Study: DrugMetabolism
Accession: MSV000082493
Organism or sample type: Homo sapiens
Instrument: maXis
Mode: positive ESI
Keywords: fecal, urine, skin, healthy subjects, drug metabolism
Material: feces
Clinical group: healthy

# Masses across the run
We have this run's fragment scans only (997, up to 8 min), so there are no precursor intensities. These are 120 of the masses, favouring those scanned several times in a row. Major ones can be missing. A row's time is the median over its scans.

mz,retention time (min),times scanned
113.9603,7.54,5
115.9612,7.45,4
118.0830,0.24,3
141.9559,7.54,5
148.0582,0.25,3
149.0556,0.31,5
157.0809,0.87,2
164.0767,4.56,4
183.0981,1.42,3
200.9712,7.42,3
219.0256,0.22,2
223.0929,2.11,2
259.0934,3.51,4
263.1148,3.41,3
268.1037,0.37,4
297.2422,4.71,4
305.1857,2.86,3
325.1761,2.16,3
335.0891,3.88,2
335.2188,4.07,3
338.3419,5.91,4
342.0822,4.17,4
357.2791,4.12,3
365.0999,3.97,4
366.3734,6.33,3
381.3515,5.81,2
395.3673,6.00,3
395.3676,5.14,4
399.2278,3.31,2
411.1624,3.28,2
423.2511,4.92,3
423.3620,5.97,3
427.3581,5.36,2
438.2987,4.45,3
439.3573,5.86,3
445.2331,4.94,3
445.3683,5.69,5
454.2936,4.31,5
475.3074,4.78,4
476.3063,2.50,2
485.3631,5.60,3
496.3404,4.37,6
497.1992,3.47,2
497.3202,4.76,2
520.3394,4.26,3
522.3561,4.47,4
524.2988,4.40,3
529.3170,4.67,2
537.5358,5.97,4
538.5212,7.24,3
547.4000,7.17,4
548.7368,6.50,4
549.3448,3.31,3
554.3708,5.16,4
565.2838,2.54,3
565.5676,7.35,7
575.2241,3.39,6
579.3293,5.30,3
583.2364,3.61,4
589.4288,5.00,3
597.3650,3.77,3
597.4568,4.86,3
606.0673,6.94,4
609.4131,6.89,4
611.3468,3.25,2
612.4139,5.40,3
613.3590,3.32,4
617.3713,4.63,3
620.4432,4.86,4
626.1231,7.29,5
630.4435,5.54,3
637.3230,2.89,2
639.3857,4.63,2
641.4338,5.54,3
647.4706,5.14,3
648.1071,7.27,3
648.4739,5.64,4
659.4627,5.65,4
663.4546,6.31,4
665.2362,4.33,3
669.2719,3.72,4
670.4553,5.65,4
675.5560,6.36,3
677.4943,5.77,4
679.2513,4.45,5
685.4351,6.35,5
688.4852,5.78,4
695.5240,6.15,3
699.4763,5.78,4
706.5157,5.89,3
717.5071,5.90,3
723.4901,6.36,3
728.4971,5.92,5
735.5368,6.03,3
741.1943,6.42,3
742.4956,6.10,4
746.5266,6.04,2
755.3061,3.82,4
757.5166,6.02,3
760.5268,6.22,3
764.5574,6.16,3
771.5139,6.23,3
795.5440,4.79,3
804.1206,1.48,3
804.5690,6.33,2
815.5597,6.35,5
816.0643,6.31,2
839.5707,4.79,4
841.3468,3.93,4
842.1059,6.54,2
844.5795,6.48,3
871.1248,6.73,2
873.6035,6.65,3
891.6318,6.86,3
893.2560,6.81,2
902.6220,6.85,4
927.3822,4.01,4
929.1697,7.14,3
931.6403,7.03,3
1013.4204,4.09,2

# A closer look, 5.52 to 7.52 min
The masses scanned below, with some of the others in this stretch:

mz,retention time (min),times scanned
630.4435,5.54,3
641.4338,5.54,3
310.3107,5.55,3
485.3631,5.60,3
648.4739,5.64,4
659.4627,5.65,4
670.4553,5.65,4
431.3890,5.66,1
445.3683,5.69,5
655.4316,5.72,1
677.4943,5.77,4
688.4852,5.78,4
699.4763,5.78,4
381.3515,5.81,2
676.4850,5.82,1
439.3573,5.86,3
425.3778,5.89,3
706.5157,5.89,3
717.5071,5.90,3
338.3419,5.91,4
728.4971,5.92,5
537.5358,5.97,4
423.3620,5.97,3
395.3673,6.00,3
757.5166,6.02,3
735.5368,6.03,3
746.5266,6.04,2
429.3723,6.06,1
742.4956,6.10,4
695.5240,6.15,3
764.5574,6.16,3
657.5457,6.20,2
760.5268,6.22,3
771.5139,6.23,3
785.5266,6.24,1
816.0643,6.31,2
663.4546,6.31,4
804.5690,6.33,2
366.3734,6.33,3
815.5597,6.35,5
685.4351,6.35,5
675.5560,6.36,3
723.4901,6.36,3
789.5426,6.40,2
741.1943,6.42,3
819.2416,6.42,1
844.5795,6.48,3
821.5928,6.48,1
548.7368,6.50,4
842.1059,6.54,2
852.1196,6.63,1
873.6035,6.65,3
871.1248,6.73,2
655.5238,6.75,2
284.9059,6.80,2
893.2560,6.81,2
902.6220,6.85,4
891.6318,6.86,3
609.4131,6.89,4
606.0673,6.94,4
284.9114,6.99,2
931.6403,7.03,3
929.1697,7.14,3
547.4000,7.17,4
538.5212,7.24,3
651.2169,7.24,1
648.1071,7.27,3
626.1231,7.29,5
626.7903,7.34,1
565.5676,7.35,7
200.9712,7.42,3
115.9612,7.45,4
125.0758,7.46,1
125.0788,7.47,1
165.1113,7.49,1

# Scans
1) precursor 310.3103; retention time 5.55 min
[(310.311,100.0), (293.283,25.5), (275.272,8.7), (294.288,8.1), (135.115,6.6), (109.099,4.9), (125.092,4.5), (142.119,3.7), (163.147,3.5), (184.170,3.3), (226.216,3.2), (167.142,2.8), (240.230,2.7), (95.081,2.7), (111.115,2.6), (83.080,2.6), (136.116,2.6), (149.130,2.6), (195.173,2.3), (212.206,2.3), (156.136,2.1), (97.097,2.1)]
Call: Tentative composition C20H40NO+.
Peak formulas, by exact mass:
  m/z 310.311 precursor
  m/z 293.283 C20H37O+ loss of NH3
  m/z 275.272 C20H35+ loss of H2O + NH3
  m/z 240.230 C15H30NO+ loss of C5H10
  m/z 226.216 C14H28NO+ loss of C6H12
  m/z 195.173 C13H23O+
  m/z 184.170 C11H22NO+
  m/z 167.142 C11H19O+
  m/z 163.147 C12H19+
  m/z 156.136 C9H18NO+
  m/z 149.130 C11H17+
  m/z 135.115 C10H15+
  m/z 111.115 C8H15+

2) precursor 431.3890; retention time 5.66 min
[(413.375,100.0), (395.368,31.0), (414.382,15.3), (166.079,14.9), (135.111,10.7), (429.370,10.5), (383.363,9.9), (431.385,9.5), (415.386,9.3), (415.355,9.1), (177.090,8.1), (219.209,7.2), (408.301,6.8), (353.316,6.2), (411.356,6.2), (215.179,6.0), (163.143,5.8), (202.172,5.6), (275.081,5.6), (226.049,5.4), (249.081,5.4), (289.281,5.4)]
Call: Tentative composition C29H51O2+.
Peak formulas, by exact mass:
  m/z 431.385 precursor
  m/z 415.355 C28H47O2+ loss of CH4
  m/z 413.375 C29H49O+ loss of H2O
  m/z 395.368 C29H47+ loss of 2 H2O
  m/z 383.363 C28H47+ loss of CH4O2
  m/z 353.316 C26H41+
  m/z 219.209 C16H27+
  m/z 215.179 C16H23+
  m/z 177.090 C11H13O2+

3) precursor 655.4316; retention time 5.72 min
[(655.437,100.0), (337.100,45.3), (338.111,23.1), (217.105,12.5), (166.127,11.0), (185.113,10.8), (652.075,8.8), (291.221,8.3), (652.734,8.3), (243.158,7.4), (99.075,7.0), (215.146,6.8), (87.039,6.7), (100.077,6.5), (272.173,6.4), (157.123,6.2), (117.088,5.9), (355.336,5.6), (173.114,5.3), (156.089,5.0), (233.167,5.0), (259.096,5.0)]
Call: Low-mass fragments fit 157.123 C9H17O2+.

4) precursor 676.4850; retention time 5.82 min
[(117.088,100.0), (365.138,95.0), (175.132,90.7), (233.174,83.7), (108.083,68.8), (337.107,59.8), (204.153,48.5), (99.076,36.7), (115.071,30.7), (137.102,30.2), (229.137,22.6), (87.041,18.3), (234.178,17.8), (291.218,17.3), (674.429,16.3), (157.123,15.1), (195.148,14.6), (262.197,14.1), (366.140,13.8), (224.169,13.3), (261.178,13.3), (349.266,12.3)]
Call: Low-mass fragments fit 157.123 C9H17O2+.

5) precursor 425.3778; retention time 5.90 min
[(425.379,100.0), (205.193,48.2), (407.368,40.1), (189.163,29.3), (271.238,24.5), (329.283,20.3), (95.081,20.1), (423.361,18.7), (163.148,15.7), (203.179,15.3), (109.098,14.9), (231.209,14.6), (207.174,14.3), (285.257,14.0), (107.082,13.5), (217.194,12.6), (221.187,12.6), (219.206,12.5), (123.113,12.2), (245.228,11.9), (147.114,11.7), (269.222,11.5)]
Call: The ion is C30H49O+.
Peak formulas, by exact mass:
  m/z 425.379 precursor
  m/z 407.368 C30H47+ loss of H2O
  m/z 329.283 C23H37O+ loss of C7H12
  m/z 285.257 C21H33+
  m/z 271.238 C20H31+
  m/z 269.222 C20H29+
  m/z 245.228 C18H29+
  m/z 231.209 C17H27+
  m/z 221.187 C15H25O+
  m/z 217.194 C16H25+
  m/z 207.174 C14H23O+
  m/z 205.193 C15H25+
  m/z 203.179 C15H23+
  m/z 189.163 C14H21+
  m/z 163.148 C12H19+

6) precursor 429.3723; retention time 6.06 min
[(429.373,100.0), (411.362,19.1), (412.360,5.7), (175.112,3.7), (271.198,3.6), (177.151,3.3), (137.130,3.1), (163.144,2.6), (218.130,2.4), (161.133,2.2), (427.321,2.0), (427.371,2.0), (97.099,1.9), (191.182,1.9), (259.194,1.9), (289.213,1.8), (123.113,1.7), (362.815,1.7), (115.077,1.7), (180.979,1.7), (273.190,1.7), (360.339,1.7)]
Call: The ion is C29H49O2+.
Peak formulas, by exact mass:
  m/z 411.362 C29H47O+ loss of H2O
  m/z 289.213 C19H29O2+
  m/z 175.112 C12H15O+
  m/z 161.133 C12H17+
  m/z 115.077 C6H11O2+
  m/z 97.099 C7H13+

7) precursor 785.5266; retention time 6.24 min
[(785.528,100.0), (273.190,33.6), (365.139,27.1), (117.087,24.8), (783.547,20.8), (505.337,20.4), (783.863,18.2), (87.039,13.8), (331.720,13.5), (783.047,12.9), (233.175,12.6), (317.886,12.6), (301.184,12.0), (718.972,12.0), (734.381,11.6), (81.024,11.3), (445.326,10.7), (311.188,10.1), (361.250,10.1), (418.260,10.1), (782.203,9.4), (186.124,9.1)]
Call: Tentative composition C48H70N3O6+. What was isolated is the M+1 isotope of that ion.

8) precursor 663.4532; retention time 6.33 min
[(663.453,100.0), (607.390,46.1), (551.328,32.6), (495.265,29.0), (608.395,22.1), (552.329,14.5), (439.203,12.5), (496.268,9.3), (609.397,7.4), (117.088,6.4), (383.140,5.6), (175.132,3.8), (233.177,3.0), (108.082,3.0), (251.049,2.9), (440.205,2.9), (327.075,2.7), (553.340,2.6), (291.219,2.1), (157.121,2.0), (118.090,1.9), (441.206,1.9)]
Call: Level 2: Tris(2,4-di-tert-butylphenyl)phosphate | C42H63O4P | [M+H]+ | CC(C)(C)c1ccc(OP(=O)(Oc2ccc(C(C)(C)C)cc2C(C)(C)C)Oc2ccc(C(C)(C)C)cc2C(C)(C)C)c(C(C)(C)C)c1. Belongs to Organic acids and derivatives > Organic phosphoric acids and derivatives.
Peak formulas, by exact mass:
  m/z 663.453 precursor
  m/z 607.390 C38H56O4P+ loss of C4H8
  m/z 553.340 C34H50O4P+
  m/z 551.328 C34H48O4P+
  m/z 495.265 C30H40O4P+
  m/z 439.203 C26H32O4P+
  m/z 383.140 C22H24O4P+
  m/z 327.075 C18H16O4P+

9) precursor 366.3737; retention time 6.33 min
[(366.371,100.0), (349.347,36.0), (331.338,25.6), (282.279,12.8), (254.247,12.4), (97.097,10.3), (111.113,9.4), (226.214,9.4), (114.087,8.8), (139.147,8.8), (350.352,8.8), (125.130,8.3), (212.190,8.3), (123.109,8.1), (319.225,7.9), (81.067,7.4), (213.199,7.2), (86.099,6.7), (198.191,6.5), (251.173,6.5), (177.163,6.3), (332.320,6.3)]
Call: Likely the lipid FA 24:1 amide (C24H47NO, [M+H]+).

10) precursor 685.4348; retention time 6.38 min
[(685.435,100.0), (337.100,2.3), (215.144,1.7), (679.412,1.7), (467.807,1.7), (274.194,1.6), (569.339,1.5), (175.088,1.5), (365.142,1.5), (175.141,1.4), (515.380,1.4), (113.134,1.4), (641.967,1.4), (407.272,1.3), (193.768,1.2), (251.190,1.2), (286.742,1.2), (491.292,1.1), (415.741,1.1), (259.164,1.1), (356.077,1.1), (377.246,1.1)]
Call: Appears at about the same time as scan 8, and the two masses fit one molecule, C42H63O4P, as [M+H]+ there and [M+Na]+ here. That would make the ion C42H63NaO4P+.

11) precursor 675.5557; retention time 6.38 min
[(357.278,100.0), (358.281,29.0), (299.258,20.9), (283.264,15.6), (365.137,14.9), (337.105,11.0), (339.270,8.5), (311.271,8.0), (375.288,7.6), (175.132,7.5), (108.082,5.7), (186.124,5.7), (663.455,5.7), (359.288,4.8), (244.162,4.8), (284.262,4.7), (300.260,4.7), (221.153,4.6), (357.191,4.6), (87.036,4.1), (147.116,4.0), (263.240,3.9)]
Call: Likely formula C42H74O6 ([M+H]+, ion C42H75O6+).
Peak formulas, by exact mass:
  m/z 375.288 C24H39O3+
  m/z 357.278 C24H37O2+
  m/z 339.270 C24H35O+
  m/z 311.271 C23H35+
  m/z 299.258 C18H35O3+
  m/z 283.264 C18H35O2+
  m/z 221.153 C14H21O2+
  m/z 175.132 C9H19O3+
Ranked candidates for C42H74O6 [M+H]+:
  CCCCCCC(O)CCCCCCCCCCC(=O)OC1CCC2(C)C(CCC3C2CC(O)C2(C)C(C(C)CCC(=O)O)CCC32)C1 (in silico), p=0.09
  CCCCCCC(O)CCCCCCCCCCC(=O)OC1CCC2(C)C(C1)CC(O)C1C2CCC2(C)C(C(C)CCC(=O)O)CCC12 (in silico), p=0.06
  CCCCCCC(CCCCCCCCCCC(=O)O)OC(=O)CCC(C)C1CCC2C3CCC4CC(O)CCC4(C)C3CC(O)C12C (in silico), p=0.03
  none of these, p=0.82

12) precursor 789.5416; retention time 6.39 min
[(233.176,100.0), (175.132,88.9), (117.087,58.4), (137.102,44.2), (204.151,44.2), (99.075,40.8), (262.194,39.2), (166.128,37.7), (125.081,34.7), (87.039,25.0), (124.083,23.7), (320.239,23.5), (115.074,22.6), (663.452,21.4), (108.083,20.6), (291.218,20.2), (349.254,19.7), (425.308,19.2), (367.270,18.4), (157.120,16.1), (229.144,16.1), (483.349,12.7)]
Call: Tentative composition C46H78O8P+. Another ion of the same compound would help confirm this.

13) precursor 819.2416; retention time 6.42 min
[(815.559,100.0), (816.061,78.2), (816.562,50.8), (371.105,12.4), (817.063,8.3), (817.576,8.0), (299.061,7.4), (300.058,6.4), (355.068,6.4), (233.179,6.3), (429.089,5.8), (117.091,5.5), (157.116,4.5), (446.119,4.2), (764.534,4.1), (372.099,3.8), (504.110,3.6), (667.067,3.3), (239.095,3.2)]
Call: Likely siloxane background ion. A better scan would help confirm this.

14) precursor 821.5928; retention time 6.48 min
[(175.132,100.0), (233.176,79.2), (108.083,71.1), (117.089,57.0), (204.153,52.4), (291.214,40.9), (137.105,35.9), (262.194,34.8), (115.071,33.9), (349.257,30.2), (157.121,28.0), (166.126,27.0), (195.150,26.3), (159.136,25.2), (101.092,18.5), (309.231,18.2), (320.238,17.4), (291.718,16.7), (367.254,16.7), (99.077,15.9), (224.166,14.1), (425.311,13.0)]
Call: Tentative composition C46H86KO9+. Another ion of the same compound would help confirm this.
Peak formulas, by exact mass:
  m/z 425.311 C21H45O8+
  m/z 349.257 C18H37O6+
  m/z 291.214 C15H31O5+
  m/z 233.176 C12H25O4+
  m/z 195.150 C11H24K+
  m/z 175.132 C9H19O3+
  m/z 159.136 C9H19O2+
  m/z 157.121 C9H17O2+
  m/z 117.089 C6H13O2+

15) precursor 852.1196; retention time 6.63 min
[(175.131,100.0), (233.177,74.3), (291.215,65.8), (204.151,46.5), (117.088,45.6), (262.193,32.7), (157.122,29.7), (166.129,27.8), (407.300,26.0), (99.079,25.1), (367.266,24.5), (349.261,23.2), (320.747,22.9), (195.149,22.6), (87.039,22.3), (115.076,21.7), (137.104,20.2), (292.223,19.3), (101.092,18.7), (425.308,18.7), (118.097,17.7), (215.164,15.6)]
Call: Low-mass fragments fit 118.097 C4H12N3O+, 115.076 C6H11O2+.

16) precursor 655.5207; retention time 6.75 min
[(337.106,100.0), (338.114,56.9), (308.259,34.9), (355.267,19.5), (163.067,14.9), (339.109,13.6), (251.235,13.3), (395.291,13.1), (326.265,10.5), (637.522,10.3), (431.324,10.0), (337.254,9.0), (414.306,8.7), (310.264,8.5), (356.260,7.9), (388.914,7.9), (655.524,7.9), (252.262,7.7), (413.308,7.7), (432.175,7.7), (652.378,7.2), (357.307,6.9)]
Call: Tentative composition C37H71N2O7+. A better scan would help confirm this.

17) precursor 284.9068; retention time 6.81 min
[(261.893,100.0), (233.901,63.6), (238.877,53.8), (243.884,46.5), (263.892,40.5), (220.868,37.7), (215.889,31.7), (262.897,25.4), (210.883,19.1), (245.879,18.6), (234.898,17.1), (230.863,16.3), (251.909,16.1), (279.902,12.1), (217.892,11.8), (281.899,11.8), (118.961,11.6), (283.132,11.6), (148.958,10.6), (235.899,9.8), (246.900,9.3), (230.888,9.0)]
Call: Likely inorganic or metal-containing ion. A better scan would help confirm this.

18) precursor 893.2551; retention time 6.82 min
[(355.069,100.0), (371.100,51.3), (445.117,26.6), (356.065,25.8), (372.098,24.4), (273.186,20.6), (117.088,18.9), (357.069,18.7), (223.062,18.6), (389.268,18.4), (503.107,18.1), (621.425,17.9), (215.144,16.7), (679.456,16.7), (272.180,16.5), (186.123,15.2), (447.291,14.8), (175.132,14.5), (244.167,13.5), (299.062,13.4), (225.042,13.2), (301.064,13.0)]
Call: Likely siloxane background ion. A better scan would help confirm this.

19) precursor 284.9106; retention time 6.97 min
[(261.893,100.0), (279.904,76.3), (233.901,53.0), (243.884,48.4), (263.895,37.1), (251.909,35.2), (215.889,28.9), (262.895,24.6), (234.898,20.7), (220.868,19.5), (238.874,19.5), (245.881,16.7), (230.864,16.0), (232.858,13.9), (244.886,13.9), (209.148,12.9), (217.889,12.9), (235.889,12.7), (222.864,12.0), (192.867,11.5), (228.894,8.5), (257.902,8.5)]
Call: Likely inorganic or metal-containing ion. A better scan would help confirm this.

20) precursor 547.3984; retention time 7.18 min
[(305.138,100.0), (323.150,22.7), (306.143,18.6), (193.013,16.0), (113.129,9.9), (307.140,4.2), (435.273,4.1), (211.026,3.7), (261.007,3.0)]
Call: Likely formula C33H54O6 ([M+H]+, ion C33H55O6+). Class: Benzene and substituted derivatives.
Peak formulas, by exact mass:
  m/z 435.273 C25H39O6+
  m/z 323.150 C17H23O6+
  m/z 305.138 C17H21O5+
  m/z 193.013 C9H5O5+

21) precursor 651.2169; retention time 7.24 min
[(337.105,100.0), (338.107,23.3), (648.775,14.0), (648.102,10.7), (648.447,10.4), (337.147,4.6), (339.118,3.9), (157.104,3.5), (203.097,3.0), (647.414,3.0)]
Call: The ion is C36H36NaO10+.

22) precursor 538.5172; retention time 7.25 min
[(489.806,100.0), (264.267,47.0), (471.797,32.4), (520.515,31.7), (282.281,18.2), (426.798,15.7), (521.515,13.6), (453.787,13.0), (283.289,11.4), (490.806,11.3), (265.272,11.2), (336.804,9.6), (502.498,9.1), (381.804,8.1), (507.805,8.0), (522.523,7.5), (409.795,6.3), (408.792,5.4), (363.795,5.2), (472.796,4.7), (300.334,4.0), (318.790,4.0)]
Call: Level 3: Cer 18:1;O2/16:0 | C34H67NO3 | [M+H]+. Double-bond positions are not determined.
Peak formulas, by exact mass:
  m/z 502.498 C34H64NO+ loss of 2 H2O
  m/z 282.281 C18H36NO+
  m/z 264.267 C18H34N+

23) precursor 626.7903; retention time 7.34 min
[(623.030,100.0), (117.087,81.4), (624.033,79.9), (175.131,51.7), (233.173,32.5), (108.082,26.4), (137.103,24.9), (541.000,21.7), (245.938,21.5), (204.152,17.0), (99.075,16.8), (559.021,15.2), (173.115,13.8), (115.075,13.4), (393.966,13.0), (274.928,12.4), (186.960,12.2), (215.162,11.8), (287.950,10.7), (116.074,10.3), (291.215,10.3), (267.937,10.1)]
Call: Low-mass fragments fit 108.082 C7H10N+.

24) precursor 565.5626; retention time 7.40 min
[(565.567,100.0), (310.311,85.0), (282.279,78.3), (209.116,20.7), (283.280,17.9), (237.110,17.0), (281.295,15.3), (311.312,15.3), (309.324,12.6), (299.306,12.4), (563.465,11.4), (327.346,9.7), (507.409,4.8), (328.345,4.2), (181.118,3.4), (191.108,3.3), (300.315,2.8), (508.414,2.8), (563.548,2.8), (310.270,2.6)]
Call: Likely N-[2-(hexadecanoylamino)ethyl]octadecanamide, CCCCCCCCCCCCCCCCCC(=O)NCCNC(=O)CCCCCCCCCCCCCCC or a close isomer (C36H72N2O2, [M+H]+). Class: Fatty Acyls.
Peak formulas, by exact mass:
  m/z 565.567 precursor
  m/z 310.311 C20H40NO+
  m/z 309.324 C20H41N2+
  m/z 299.306 C18H39N2O+
  m/z 282.279 C18H36NO+
  m/z 281.295 C18H37N2+

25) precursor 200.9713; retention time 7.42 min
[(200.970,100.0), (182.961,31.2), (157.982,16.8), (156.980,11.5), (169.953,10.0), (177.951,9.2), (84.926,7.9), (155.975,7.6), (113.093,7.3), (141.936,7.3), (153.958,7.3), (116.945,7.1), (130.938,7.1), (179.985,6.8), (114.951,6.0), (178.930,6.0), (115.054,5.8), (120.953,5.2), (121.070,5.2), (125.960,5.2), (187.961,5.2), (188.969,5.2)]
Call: Likely inorganic or metal-containing ion. A better scan would help confirm this.

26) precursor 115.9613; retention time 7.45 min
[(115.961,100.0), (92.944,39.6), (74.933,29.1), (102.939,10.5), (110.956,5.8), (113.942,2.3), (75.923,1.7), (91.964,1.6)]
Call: Likely inorganic or metal-containing ion.

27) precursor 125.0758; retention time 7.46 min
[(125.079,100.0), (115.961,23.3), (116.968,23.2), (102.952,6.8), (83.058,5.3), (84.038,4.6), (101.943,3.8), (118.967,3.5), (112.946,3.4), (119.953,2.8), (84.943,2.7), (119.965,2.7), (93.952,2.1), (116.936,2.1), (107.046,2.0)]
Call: Likely inorganic or metal-containing ion.

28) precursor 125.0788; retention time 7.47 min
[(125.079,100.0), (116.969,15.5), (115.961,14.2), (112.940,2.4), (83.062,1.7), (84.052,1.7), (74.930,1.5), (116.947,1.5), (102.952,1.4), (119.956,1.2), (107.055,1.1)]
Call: Likely inorganic or metal-containing ion.

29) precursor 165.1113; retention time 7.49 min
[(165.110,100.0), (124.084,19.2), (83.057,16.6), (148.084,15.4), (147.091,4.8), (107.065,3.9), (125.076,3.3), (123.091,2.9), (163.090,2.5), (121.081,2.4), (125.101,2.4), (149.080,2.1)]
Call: Tentative composition C6H14N4Na+. The call may need more than this one scan.
Peak formulas, by exact mass:
  m/z 165.110 precursor
  m/z 149.080 C5H10N4Na+ loss of CH4
  m/z 148.084 C6H11N3Na+ loss of NH3
  m/z 124.084 C4H11N3Na+ loss of C2H3N
  m/z 83.057 C2H8N2Na+ loss of C4H6N2

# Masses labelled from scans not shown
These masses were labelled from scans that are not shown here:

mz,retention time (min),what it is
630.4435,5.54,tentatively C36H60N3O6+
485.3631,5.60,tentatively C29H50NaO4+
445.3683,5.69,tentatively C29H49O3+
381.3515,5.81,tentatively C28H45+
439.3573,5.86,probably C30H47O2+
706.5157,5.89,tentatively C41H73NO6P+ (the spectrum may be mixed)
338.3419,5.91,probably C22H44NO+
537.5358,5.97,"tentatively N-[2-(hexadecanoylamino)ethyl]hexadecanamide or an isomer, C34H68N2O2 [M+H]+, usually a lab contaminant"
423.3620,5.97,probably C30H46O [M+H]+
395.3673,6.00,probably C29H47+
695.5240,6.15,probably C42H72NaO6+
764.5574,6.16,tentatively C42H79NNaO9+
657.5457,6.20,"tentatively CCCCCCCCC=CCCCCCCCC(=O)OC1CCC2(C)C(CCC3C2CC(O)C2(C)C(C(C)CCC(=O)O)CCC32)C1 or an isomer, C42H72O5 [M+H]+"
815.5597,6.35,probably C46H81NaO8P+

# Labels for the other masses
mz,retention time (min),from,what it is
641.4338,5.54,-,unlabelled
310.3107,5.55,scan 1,tentatively C20H40NO+
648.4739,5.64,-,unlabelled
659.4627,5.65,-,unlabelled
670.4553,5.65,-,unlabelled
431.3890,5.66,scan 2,tentatively C29H51O2+
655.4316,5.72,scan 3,unlabelled
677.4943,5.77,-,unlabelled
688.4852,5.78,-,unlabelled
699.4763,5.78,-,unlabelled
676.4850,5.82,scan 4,unlabelled
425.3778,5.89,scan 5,C30H49O+
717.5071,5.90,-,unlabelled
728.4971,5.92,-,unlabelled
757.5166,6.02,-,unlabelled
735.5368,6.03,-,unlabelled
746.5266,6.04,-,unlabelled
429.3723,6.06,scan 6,C29H49O2+
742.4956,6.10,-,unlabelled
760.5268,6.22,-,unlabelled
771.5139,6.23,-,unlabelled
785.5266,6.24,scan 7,perhaps an isotope peak of C48H70N3O6+
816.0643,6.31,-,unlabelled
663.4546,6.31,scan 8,"putatively Tris(2,4-di-tert-butylphenyl)phosphate, C42H63O4P [M+H]+, usually a lab contaminant"
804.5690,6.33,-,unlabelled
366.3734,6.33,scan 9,"likely FA 24:1 amide, C24H47NO [M+H]+, usually a lab contaminant"
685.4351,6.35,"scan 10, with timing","probably [M+Na]+ of the molecule that gives 663.4546 (putatively Tris(2,4-di-tert-butylphenyl)phosphate), usually a lab contaminant"
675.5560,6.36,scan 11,probably C42H74O6 [M+H]+
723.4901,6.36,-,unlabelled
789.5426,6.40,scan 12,tentatively C46H78O8P+
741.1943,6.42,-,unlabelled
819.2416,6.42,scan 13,probably a siloxane background ion
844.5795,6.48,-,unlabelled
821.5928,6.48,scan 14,tentatively C46H86KO9+
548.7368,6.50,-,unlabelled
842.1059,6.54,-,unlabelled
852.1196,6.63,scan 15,unlabelled
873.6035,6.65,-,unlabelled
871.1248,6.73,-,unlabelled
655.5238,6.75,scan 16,tentatively C37H71N2O7+
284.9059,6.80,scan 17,probably an inorganic or metal-containing ion
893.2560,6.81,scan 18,probably a siloxane background ion
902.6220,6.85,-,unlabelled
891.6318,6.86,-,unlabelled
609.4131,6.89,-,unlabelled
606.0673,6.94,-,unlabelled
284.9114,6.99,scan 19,probably an inorganic or metal-containing ion
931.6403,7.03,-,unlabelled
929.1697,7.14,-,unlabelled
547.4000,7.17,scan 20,probably C33H54O6 [M+H]+
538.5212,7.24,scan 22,"Cer 18:1;O2/16:0, C34H67NO3 [M+H]+"
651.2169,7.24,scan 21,C36H36NaO10+
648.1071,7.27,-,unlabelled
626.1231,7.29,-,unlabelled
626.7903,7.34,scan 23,unlabelled
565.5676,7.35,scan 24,"likely N-[2-(hexadecanoylamino)ethyl]octadecanamide or an isomer, C36H72N2O2 [M+H]+, usually a lab contaminant"
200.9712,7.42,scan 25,probably an inorganic or metal-containing ion
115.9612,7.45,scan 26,probably an inorganic or metal-containing ion
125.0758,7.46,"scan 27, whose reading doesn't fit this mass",unlabelled
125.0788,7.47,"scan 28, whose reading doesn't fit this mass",unlabelled
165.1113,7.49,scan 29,tentatively C6H14N4Na+

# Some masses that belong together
- At 6.31 min, 2 masses probably come from one molecule, putatively Tris(2,4-di-tert-butylphenyl)phosphate (C42H63O4P), usually a lab contaminant: 663.4546 [M+H]+ and 685.4351 [M+Na]+.